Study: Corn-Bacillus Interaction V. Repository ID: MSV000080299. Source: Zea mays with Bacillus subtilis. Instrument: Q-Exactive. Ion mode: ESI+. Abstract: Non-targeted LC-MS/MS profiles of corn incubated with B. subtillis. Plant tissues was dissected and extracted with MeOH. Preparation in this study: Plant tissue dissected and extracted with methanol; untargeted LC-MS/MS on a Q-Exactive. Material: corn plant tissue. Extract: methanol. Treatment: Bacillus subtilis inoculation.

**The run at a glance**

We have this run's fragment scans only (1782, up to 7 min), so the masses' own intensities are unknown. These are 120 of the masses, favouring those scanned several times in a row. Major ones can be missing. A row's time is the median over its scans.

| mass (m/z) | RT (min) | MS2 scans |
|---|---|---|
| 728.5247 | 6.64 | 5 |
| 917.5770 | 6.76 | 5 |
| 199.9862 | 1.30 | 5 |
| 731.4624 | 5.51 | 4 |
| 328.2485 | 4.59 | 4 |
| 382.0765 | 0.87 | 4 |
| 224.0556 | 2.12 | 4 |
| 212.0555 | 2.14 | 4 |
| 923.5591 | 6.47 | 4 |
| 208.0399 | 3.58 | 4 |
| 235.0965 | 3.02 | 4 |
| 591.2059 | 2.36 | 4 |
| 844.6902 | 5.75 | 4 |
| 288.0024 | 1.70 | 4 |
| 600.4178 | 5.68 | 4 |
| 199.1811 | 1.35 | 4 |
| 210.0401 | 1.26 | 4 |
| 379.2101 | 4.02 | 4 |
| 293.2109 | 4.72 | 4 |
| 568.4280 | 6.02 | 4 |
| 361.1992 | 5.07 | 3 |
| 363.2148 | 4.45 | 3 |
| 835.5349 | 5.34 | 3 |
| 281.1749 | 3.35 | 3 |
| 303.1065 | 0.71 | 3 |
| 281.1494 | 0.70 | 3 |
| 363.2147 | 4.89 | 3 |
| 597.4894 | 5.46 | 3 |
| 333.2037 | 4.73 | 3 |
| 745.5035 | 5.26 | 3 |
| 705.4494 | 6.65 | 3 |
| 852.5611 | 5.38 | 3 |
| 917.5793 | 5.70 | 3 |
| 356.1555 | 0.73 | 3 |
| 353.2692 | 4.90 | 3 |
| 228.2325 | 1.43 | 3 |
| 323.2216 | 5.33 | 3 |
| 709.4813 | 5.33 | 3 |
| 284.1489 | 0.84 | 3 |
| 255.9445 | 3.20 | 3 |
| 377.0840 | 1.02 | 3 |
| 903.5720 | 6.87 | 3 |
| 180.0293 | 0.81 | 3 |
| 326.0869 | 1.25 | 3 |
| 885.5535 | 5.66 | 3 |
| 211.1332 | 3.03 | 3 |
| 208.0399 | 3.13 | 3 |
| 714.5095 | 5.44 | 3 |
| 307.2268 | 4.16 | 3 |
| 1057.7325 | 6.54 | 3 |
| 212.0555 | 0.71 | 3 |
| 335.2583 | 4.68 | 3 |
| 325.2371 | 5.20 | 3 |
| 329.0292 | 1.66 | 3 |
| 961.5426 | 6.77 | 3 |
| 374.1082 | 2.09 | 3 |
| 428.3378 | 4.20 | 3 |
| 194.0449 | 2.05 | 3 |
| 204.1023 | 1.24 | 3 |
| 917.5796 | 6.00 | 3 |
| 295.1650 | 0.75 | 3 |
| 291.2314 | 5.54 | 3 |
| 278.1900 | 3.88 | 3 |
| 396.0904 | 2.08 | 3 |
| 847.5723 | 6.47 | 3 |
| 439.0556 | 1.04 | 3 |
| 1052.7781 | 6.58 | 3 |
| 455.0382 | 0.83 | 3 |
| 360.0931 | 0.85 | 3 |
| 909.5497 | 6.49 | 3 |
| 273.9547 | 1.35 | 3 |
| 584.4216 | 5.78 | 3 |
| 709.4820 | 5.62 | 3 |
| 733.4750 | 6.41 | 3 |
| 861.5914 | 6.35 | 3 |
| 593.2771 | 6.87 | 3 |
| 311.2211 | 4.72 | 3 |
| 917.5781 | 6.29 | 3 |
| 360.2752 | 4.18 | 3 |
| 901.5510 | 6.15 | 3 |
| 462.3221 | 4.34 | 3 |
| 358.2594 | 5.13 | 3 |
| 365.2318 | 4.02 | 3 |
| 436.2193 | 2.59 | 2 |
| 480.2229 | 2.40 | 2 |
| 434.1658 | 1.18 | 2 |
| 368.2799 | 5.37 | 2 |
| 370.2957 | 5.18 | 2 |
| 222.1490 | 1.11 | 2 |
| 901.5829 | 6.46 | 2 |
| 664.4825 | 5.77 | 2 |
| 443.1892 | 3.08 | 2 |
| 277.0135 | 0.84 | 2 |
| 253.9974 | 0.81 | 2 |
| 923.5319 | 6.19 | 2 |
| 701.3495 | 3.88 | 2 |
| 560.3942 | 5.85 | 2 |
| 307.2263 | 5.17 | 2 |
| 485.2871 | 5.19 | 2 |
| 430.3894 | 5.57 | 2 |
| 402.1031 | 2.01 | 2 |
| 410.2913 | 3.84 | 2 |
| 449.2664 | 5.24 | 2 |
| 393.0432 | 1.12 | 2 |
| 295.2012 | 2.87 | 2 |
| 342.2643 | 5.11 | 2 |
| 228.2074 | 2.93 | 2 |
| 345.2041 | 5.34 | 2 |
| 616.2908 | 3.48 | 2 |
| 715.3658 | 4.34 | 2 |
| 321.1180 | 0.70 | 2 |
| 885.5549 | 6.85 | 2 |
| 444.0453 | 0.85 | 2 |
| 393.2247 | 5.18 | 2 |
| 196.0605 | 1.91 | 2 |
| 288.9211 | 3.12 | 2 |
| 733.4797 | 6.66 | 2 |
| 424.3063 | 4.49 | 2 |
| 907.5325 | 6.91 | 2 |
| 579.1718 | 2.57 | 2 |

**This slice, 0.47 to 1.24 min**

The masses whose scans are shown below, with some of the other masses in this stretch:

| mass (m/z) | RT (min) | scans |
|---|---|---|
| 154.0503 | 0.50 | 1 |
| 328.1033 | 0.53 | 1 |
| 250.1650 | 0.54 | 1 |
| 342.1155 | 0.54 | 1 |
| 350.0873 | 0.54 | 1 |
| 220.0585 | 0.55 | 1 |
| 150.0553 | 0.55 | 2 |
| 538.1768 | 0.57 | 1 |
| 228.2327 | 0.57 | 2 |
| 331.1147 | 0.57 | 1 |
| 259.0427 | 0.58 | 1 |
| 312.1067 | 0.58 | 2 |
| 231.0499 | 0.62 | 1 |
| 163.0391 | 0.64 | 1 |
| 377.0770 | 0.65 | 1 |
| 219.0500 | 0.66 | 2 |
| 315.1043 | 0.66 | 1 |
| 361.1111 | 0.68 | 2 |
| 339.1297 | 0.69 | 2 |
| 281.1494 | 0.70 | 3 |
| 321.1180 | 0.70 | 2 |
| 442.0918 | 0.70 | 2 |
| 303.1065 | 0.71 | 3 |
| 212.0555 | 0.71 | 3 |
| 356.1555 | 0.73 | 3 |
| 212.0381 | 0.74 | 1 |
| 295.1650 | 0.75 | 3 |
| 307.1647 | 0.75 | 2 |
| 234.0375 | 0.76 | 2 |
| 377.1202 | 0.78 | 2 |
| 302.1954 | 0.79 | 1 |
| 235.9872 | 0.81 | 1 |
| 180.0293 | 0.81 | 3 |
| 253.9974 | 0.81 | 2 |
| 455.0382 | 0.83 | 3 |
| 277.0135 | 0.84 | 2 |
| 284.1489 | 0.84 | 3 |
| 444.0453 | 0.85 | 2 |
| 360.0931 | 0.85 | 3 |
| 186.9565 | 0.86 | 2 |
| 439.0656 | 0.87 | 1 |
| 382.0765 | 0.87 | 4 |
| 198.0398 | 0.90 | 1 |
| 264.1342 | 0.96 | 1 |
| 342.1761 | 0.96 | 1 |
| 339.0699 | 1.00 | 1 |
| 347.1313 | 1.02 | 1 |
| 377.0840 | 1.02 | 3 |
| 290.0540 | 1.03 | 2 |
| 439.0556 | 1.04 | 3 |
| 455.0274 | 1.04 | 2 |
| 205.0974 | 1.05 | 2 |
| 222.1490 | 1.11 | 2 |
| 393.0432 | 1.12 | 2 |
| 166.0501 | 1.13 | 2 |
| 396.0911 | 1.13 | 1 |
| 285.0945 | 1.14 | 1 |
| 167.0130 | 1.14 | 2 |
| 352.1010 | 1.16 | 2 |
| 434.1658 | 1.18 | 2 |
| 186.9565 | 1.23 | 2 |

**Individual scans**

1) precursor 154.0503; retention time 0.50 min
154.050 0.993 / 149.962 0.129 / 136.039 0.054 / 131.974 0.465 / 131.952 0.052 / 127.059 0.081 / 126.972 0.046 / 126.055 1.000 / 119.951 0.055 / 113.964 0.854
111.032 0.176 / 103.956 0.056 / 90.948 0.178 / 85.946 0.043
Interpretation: Ion formula C7H8NO3+; adduct and structure open. A better scan would help confirm this.

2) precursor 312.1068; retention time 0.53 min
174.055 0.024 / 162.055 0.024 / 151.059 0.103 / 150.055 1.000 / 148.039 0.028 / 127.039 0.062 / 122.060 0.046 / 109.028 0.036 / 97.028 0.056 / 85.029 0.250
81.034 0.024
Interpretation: Ion formula probably C14H18NO7+. This ion alone may not settle the call. Confidence 0.53.
Peak assignments: 85.029 C4H5O2+ | 97.028 C5H5O2+ | 122.060 C7H8NO+ | 127.039 C6H7O3+ | 150.055 C8H8NO2+

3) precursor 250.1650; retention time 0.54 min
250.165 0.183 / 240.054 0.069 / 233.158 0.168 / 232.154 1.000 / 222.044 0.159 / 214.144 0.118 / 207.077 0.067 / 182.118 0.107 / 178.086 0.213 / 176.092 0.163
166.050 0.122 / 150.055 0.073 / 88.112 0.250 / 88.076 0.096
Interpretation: Ion C11H24NO5+, likely [M+H]+ of C11H23NO5; structure open. Confidence 0.98.
Chance of each structure for C11H23NO5 [M+H]+: 3-[butyl(methyl)amino]-6-(hydroxymethyl)oxane-2,4,5-triol, CCCCN(C)C1C(O)OC(CO)C(O)C1O: 16% | not listed: 84%
Peak assignments: 88.076 C4H10NO+ | 88.112 C5H14N+ | 176.092 C7H14NO4+ (loss of C4H10O) | 182.118 C10H16NO2+ | 214.144 C11H20NO3+ (loss of 2 H2O) | 232.154 C11H22NO4+ (loss of H2O) | 250.165 precursor

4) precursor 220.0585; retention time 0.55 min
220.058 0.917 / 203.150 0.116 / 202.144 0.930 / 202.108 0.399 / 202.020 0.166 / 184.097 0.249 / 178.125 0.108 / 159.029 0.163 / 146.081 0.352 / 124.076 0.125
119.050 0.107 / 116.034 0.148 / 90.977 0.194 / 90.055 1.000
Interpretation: By mass alone: 159.029 C6H7O5+, 124.076 C7H10NO+, 116.034 C4H6NO3+, 90.055 C3H8NO2+.

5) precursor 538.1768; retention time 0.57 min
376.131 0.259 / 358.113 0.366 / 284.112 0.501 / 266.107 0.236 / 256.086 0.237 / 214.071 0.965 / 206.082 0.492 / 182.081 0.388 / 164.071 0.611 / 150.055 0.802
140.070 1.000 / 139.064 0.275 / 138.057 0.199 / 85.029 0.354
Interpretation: Ion C21H32NO15+, likely [M+H]+ of C21H31NO15; structure open. Confidence 0.92.
Peak assignments: 85.029 C4H5O2+ | 140.070 C7H10NO2+ | 150.055 C8H8NO2+ | 164.071 C9H10NO2+ | 182.081 C9H12NO3+ | 206.082 C11H12NO3+ | 214.071 C9H12NO5+ | 284.112 C13H18NO6+ | 358.113 C15H20NO9+

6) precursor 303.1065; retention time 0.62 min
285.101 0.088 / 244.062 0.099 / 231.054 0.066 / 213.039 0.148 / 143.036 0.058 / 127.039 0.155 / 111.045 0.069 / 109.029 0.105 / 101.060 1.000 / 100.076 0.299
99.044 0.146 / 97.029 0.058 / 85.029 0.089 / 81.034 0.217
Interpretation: Ion formula probably C13H19O8+. This ion alone may not settle the call. Confidence 0.82.
Peak assignments: 81.034 C5H5O+ | 85.029 C4H5O2+ | 97.029 C5H5O2+ | 99.044 C5H7O2+ | 101.060 C5H9O2+ | 109.029 C6H5O2+ | 127.039 C6H7O3+ | 213.039 C9H9O6+ (loss of C4H10O2)

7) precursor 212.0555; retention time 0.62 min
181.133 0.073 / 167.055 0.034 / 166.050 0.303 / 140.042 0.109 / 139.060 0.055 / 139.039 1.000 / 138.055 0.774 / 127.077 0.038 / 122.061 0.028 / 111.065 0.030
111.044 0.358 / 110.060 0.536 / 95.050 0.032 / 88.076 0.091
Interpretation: Likely DIMBOA, COc1ccc2c(c1)OC(O)C(=O)N2O (C9H9NO5, [M+H]+). Confidence 0.74.
Chance of each structure for C9H9NO5 [M+H]+: DIMBOA, COc1ccc2c(c1)OC(O)C(=O)N2O: 74% | 2,5-dihydroxy-7-methoxy-4H-1,4-benzoxazin-3-one, COc1cc(O)c2c(c1)OC(O)C(=O)N2: 3% | not listed: 23%
Peak assignments: 110.060 C6H8NO+ | 111.044 C6H7O2+ | 138.055 C7H8NO2+ (loss of C2H2O3) | 139.039 C7H7O3+ (loss of C2H3NO2) | 166.050 C8H8NO3+ (loss of CH2O2)

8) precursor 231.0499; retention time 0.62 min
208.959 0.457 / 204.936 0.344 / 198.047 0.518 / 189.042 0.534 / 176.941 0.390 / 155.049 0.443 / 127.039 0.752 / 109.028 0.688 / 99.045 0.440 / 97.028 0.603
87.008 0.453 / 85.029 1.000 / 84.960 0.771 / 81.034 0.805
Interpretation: Ion formula probably C9H11O7+. Confidence 0.79.
Chance of each structure: O=C(O)CC(=O)OCC1OC(O)C(O)C(O)C1O as [M+H-2H2O]+: 43% | O=C1CC(=O)OC2C(O)C(O)OC(CO1)C2O as [M+H-H2O]+: 4% | not listed: 53%
Peak assignments: 81.034 C5H5O+ | 85.029 C4H5O2+ | 87.008 C3H3O3+ | 97.028 C5H5O2+ | 99.045 C5H7O2+ | 109.028 C6H5O2+ | 127.039 C6H7O3+

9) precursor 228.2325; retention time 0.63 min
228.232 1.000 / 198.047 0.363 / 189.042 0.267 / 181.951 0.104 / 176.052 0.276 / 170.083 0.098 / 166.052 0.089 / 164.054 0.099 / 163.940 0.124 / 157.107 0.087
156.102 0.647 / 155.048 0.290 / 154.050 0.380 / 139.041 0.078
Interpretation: Ion formula probably C14H30NO+. A better scan would help confirm this. Much of the strong signal is not assigned to this ion.

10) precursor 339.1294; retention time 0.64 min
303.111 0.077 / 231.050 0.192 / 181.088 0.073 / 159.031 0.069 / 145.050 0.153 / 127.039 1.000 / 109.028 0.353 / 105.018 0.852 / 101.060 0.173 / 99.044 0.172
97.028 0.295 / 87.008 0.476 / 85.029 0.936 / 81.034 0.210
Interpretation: Ion C13H23O10+, likely [M+H]+ of C13H22O10; structure open. Confidence 0.99.
Peak assignments: 81.034 C5H5O+ | 85.029 C4H5O2+ | 87.008 C3H3O3+ | 97.028 C5H5O2+ | 99.044 C5H7O2+ | 101.060 C5H9O2+ | 105.018 C3H5O4+ | 109.028 C6H5O2+ | 127.039 C6H7O3+ | 145.050 C6H9O4+

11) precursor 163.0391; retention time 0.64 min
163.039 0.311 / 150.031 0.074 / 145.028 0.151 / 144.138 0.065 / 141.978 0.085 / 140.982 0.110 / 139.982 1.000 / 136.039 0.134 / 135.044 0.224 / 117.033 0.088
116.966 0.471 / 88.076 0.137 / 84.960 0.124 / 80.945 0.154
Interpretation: Ion formula probably C9H7O3+. Much of the strong signal is not assigned to this ion.

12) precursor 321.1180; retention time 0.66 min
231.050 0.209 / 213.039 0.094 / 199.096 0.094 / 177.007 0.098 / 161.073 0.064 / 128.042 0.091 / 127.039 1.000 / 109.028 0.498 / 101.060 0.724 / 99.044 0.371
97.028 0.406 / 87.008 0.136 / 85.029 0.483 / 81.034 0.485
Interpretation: Comes out with scan 10, and together they fit one molecule, C13H22O10, as [M+H]+ there and [M+H-H2O]+ here. So this ion is probably C13H21O9+.
Peak assignments: 81.034 C5H5O+ | 85.029 C4H5O2+ | 87.008 C3H3O3+ | 97.028 C5H5O2+ | 99.044 C5H7O2+ | 101.060 C5H9O2+ | 109.028 C6H5O2+ | 127.039 C6H7O3+ | 199.096 C10H15O4+ | 231.050 C9H11O7+ (loss of C4H10O2)

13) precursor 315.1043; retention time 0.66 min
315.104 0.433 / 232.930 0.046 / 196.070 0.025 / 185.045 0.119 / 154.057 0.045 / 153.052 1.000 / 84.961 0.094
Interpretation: Ion formula probably C12H20NaO8+. A better scan would help confirm this. Confidence 0.70.
Peak assignments: 153.052 C6H10NaO3+ | 185.045 C8H9O5+ | 315.104 precursor

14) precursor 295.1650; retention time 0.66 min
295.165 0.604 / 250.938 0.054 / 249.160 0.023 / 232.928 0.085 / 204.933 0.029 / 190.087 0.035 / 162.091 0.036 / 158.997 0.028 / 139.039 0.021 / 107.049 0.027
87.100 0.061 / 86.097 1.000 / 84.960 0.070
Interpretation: Ion formula probably C15H23N2O4+. Confidence 0.64. Likely class: Carboxylic acids and derivatives.
Chance of each structure for C15H22N2O4 [M+H]+: H-Leu-Tyr-OH, CC(C)CC(N)C(=O)NC(Cc1ccc(O)cc1)C(=O)O: 15% | Ile-Tyr, CCC(C)C(N)C(=O)NC(Cc1ccc(O)cc1)C(=O)O: 5% | not listed: 80%
Peak assignments: 86.097 C5H12N+ | 295.165 precursor

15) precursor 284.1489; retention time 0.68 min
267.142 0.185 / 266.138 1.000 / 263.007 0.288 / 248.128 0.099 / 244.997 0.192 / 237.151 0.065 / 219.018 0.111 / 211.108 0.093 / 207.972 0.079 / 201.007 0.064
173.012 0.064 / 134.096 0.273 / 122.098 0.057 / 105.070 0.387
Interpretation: Ion C14H22NO5+, likely [M+H]+ of C14H21NO5; structure open. Confidence 0.99.
Peak assignments: 105.070 C8H9+ | 134.096 C9H12N+ | 248.128 C14H18NO3+ (loss of 2 H2O) | 266.138 C14H20NO4+ (loss of H2O)

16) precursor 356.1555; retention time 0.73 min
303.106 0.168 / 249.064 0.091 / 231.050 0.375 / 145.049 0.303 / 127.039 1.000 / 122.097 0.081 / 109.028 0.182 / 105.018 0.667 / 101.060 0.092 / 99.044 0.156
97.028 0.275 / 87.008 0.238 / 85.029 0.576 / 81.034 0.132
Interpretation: Appears at about the same time as scan 10, and the two masses fit one molecule, C13H22O10, as [M+H]+ there and [M+NH4]+ here. The ion is then C13H26NO10+.
Peak assignments: 81.034 C5H5O+ | 85.029 C4H5O2+ | 87.008 C3H3O3+ | 97.028 C5H5O2+ | 99.044 C5H7O2+ | 101.060 C5H9O2+ | 105.018 C3H5O4+ | 109.028 C6H5O2+ | 127.039 C6H7O3+ | 145.049 C6H9O4+ | 303.106 C13H19O8+ (loss of 2 H2O + NH3)

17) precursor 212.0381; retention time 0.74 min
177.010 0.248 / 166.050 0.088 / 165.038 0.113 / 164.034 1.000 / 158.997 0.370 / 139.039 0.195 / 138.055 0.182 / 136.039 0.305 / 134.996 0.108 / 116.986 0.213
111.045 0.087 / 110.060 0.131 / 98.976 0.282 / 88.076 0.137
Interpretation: Neutral losses: CH4S to 164.034. By mass alone: 139.039 C7H7O3+, 138.055 C7H8NO2+, 110.060 C6H8NO+.

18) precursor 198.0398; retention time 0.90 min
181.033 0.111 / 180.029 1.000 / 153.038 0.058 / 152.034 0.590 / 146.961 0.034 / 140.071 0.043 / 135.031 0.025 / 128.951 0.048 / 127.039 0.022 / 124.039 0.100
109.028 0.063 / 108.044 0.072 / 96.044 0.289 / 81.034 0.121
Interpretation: Ion formula C8H8NO5+; adduct and structure open. Confidence 1.00.
Peak assignments: 81.034 C5H5O+ | 96.044 C5H6NO+ | 108.044 C6H6NO+ (loss of C2H2O4) | 109.028 C6H5O2+ (loss of C2H3NO3) | 124.039 C6H6NO2+ (loss of C2H2O3) | 152.034 C7H6NO3+ (loss of CH2O2) | 180.029 C8H6NO4+ (loss of H2O)

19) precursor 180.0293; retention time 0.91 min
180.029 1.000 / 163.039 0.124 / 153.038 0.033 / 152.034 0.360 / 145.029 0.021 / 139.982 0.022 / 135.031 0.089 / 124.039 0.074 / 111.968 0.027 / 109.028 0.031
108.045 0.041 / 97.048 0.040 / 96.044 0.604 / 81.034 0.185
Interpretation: Ion formula C8H6NO4+; adduct and structure open. Confidence 0.99.
Chance of each structure for C8H5NO4 [M+H]+: 7-hydroxy-4H-1,4-benzoxazine-2,3-dione, O=c1[nH]c2ccc(O)cc2oc1=O: 28% | not listed: 72%
Peak assignments: 81.034 C5H5O+ (loss of C3HNO3) | 96.044 C5H6NO+ (loss of C3O3) | 108.045 C6H6NO+ (loss of C2O3) | 109.028 C6H5O2+ (loss of C2HNO2) | 124.039 C6H6NO2+ (loss of C2O2) | 135.031 C7H5NO2+• | 152.034 C7H6NO3+ (loss of CO) | 180.029 precursor

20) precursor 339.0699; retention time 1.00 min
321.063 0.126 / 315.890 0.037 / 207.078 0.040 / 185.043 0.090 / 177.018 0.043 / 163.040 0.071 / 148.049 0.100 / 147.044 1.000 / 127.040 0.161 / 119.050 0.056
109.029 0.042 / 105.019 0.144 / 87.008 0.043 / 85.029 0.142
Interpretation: Ion C15H15O9+, likely [M+H]+ of C15H14O9; structure open. A better scan would help confirm this. Confidence 0.75.
Chance of each structure: 2-O-acetyl-trans-coutaric acid, CC(=O)OC(C(=O)O)C(OC(=O)C=Cc1ccc(O)cc1)C(=O)O as [M+H]+: 7% | Coumaroyl + C6H9O8, O=C(C=Cc1ccc(O)cc1)OC(C(=O)O)C(O)C(O)C(O)C(=O)O as [M+H-H2O]+: 3% | not listed: 90%
Peak assignments: 85.029 C4H5O2+ | 87.008 C3H3O3+ | 105.019 C3H5O4+ | 109.029 C6H5O2+ | 119.050 C8H7O+ | 147.044 C9H7O2+ | 177.018 C9H5O4+

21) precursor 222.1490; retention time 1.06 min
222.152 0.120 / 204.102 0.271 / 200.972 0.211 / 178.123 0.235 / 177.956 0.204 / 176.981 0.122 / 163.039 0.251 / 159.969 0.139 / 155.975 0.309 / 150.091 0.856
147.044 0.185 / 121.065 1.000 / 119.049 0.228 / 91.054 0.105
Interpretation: Ion formula C13H20NO2+; adduct and structure open. Confidence 1.00.
Peak assignments: 91.054 C7H7+ | 119.049 C8H7O+ | 121.065 C8H9O+ | 150.091 C9H12NO+ (loss of C4H8O) | 178.123 C11H16NO+ (loss of C2H4O)

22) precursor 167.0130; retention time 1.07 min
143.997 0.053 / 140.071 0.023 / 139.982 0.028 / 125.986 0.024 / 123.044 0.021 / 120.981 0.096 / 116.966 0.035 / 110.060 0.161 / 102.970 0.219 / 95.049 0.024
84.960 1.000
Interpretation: Reads as inorganic or metal-containing ion. Confidence 0.80.

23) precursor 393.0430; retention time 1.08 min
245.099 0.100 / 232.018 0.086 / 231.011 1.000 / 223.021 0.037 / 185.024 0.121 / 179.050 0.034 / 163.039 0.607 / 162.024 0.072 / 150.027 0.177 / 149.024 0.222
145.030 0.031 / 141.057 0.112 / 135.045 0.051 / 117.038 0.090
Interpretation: Tentatively 2-O-Caffeoylhydroxycitric acid, O=C(O)CC(O)(C(=O)O)C(OC(=O)C=Cc1ccc(O)c(O)c1)C(=O)O (C15H14O11, [M+Na]+). Confidence 0.57.
Chance of each structure for C15H14O11 [M+Na]+: 2-O-Caffeoylhydroxycitric acid, O=C(O)CC(O)(C(=O)O)C(OC(=O)C=Cc1ccc(O)c(O)c1)C(=O)O: 57% | not listed: 43%
Peak assignments: 149.024 C8H5O3+ | 163.039 C9H7O3+ | 231.011 C6H8NaO8+

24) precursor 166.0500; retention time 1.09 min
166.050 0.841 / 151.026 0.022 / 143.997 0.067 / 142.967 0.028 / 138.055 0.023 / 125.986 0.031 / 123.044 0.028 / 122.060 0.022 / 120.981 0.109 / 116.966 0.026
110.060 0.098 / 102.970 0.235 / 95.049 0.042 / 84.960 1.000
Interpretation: Ion formula probably C8H8NO3+. May be an in-source fragment. Much of the strong signal is not assigned to this ion.

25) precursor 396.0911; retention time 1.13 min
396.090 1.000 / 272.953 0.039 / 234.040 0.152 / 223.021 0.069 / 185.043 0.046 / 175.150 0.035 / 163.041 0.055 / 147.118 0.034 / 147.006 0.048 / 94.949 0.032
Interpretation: Ion C15H19NNaO10+, likely [M+Na]+ of C15H19NO10; structure open. A better scan would help confirm this. Confidence 0.77.
Chance of each structure for C15H19NO10 [M+Na]+: DIMBOA + O-Hex, COc1ccc2c(c1)OC(OC1OC(CO)C(O)C(O)C1O)C(=O)N2O: 35% | COC(=O)CC(C=CC(=O)O)=C(C#N)OC1OC(CO)C(O)C(O)C1O: 5% | not listed: 60%
Peak assignments: 147.006 C6H4NaO3+ | 185.043 C6H10NaO5+ | 223.021 C8H8NaO6+ | 234.040 C11H8NO5+ | 396.090 precursor

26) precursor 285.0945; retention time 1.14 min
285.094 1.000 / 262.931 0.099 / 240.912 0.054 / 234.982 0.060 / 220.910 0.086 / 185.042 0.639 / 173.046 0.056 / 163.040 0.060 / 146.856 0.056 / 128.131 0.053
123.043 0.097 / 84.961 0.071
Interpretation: Ion formula probably C11H18NaO7+. Confidence 0.66.
Chance of each structure for C11H18O7 [M+Na]+: CC(C)=CC(=O)OC1OC(CO)C(O)C(O)C1O: 23% | not listed: 77%
Peak assignments: 163.040 C9H7O3+ | 185.042 C6H10NaO5+ | 285.094 precursor

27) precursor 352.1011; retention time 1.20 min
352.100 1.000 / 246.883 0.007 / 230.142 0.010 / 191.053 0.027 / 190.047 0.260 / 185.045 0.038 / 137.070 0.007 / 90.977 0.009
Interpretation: Ion C14H19NNaO8+, likely [M+Na]+ of C14H19NO8; structure open. Confidence 0.71.
Chance of each structure for C14H19NO8 [M+Na]+: Lithospermoside, N#CC=C1C=CC(O)C(O)C1OC1OC(CO)C(O)C(O)C1O: 10% | not listed: 90%
Peak assignments: 185.045 C8H9O5+ | 190.047 C8H9NNaO3+ | 352.100 precursor

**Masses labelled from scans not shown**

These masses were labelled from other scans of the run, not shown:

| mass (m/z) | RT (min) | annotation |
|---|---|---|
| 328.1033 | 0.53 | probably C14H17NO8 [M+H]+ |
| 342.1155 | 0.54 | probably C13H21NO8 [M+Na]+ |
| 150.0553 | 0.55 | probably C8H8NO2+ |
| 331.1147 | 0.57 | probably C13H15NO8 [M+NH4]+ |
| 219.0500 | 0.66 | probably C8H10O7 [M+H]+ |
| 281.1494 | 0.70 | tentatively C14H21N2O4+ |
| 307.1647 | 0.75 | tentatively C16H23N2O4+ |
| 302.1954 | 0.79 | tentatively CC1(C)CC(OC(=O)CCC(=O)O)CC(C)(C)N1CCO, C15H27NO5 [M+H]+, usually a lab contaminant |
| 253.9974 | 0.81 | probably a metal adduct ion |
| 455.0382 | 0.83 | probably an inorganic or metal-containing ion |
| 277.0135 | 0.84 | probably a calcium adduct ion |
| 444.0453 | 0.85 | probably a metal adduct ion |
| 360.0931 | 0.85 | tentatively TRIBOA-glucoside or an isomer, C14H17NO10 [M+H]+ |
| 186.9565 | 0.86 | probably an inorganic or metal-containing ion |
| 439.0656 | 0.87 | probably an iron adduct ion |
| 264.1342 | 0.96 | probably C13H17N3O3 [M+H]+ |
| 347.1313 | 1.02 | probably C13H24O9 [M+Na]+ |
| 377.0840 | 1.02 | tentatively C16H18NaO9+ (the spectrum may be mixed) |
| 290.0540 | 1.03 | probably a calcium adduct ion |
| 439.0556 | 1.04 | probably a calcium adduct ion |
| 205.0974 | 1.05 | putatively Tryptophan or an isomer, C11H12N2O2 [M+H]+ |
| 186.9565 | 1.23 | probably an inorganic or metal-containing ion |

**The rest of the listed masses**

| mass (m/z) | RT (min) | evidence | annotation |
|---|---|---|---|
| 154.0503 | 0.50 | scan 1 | probably C7H8NO3+ |
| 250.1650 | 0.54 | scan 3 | probably C11H23NO5 [M+H]+ |
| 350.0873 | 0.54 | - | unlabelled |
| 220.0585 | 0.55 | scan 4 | unlabelled |
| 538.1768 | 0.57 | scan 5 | probably C21H31NO15 [M+H]+ |
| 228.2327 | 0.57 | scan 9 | tentatively C14H30NO+ (the spectrum may be mixed) |
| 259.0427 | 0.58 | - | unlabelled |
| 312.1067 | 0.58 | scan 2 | tentatively C14H18NO7+ |
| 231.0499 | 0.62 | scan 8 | tentatively C9H11O7+ |
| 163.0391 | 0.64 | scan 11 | tentatively C9H7O3+ (the spectrum may be mixed) |
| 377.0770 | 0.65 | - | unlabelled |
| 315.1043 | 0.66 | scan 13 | tentatively C12H20NaO8+ |
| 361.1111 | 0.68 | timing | probably [M+Na]+ of the molecule that gives 339.1297 (C13H22O10) |
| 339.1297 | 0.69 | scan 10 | probably C13H22O10 [M+H]+ |
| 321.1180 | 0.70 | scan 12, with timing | probably [M+H-H2O]+ of the molecule that gives 339.1297 (C13H22O10) |
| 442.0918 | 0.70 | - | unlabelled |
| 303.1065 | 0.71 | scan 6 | tentatively C13H19O8+ |
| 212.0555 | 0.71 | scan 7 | likely DIMBOA, C9H9NO5 [M+H]+ |
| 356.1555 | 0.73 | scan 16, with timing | probably [M+NH4]+ of the molecule that gives 339.1297 (C13H22O10) |
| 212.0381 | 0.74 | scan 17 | unlabelled |
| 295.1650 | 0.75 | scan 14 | tentatively C15H23N2O4+ |
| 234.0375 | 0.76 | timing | probably [M+Na]+ of the molecule that gives 212.0555 (likely DIMBOA) |
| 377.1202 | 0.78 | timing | probably [M+NH4]+ of the molecule that gives 360.0931 (tentatively TRIBOA-glucoside or an isomer) |
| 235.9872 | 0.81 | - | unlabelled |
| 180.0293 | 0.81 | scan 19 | C8H6NO4+ |
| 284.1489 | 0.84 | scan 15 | probably C14H21NO5 [M+H]+ |
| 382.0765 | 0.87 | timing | probably [M+Na]+ of the molecule that gives 360.0931 (tentatively TRIBOA-glucoside or an isomer) |
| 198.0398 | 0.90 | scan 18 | C8H8NO5+ |
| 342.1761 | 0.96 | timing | probably [M+NH4]+ of the molecule that gives 347.1313 (C13H24O9) |
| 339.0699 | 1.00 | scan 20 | probably C15H14O9 [M+H]+ |
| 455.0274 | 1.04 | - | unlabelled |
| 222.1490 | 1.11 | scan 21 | C13H20NO2+ |
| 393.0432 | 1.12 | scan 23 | tentatively 2-O-Caffeoylhydroxycitric acid, C15H14O11 [M+Na]+ |
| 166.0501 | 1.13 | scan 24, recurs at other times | tentatively C8H8NO3+ (the spectrum may be mixed) (perhaps background, or a peak's tail) |
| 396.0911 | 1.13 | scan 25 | probably C15H19NO10 [M+Na]+ |
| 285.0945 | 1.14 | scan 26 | tentatively C11H18NaO7+ |
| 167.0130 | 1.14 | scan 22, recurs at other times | probably an inorganic or metal-containing ion (perhaps background, or a peak's tail) |
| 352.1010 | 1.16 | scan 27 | probably C14H19NO8 [M+Na]+ |
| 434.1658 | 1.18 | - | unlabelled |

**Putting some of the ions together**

- At 0.69 min, 4 masses probably come from one molecule, C13H22O10: 339.1297 [M+H]+, 361.1111 [M+Na]+, 356.1555 [M+NH4]+ and 321.1180 [M+H-H2O]+.
- At 0.71 min, 2 masses probably come from one molecule, likely DIMBOA (C9H9NO5): 212.0555 [M+H]+ and 234.0375 [M+Na]+.
- At 0.85 min, 3 masses probably come from one molecule, tentatively TRIBOA-glucoside or an isomer (C14H17NO10): 360.0931 [M+H]+, 382.0765 [M+Na]+ and 377.1202 [M+NH4]+.
- At 1.02 min, 2 masses probably come from one molecule, C13H24O9: 347.1313 [M+Na]+ and 342.1761 [M+NH4]+.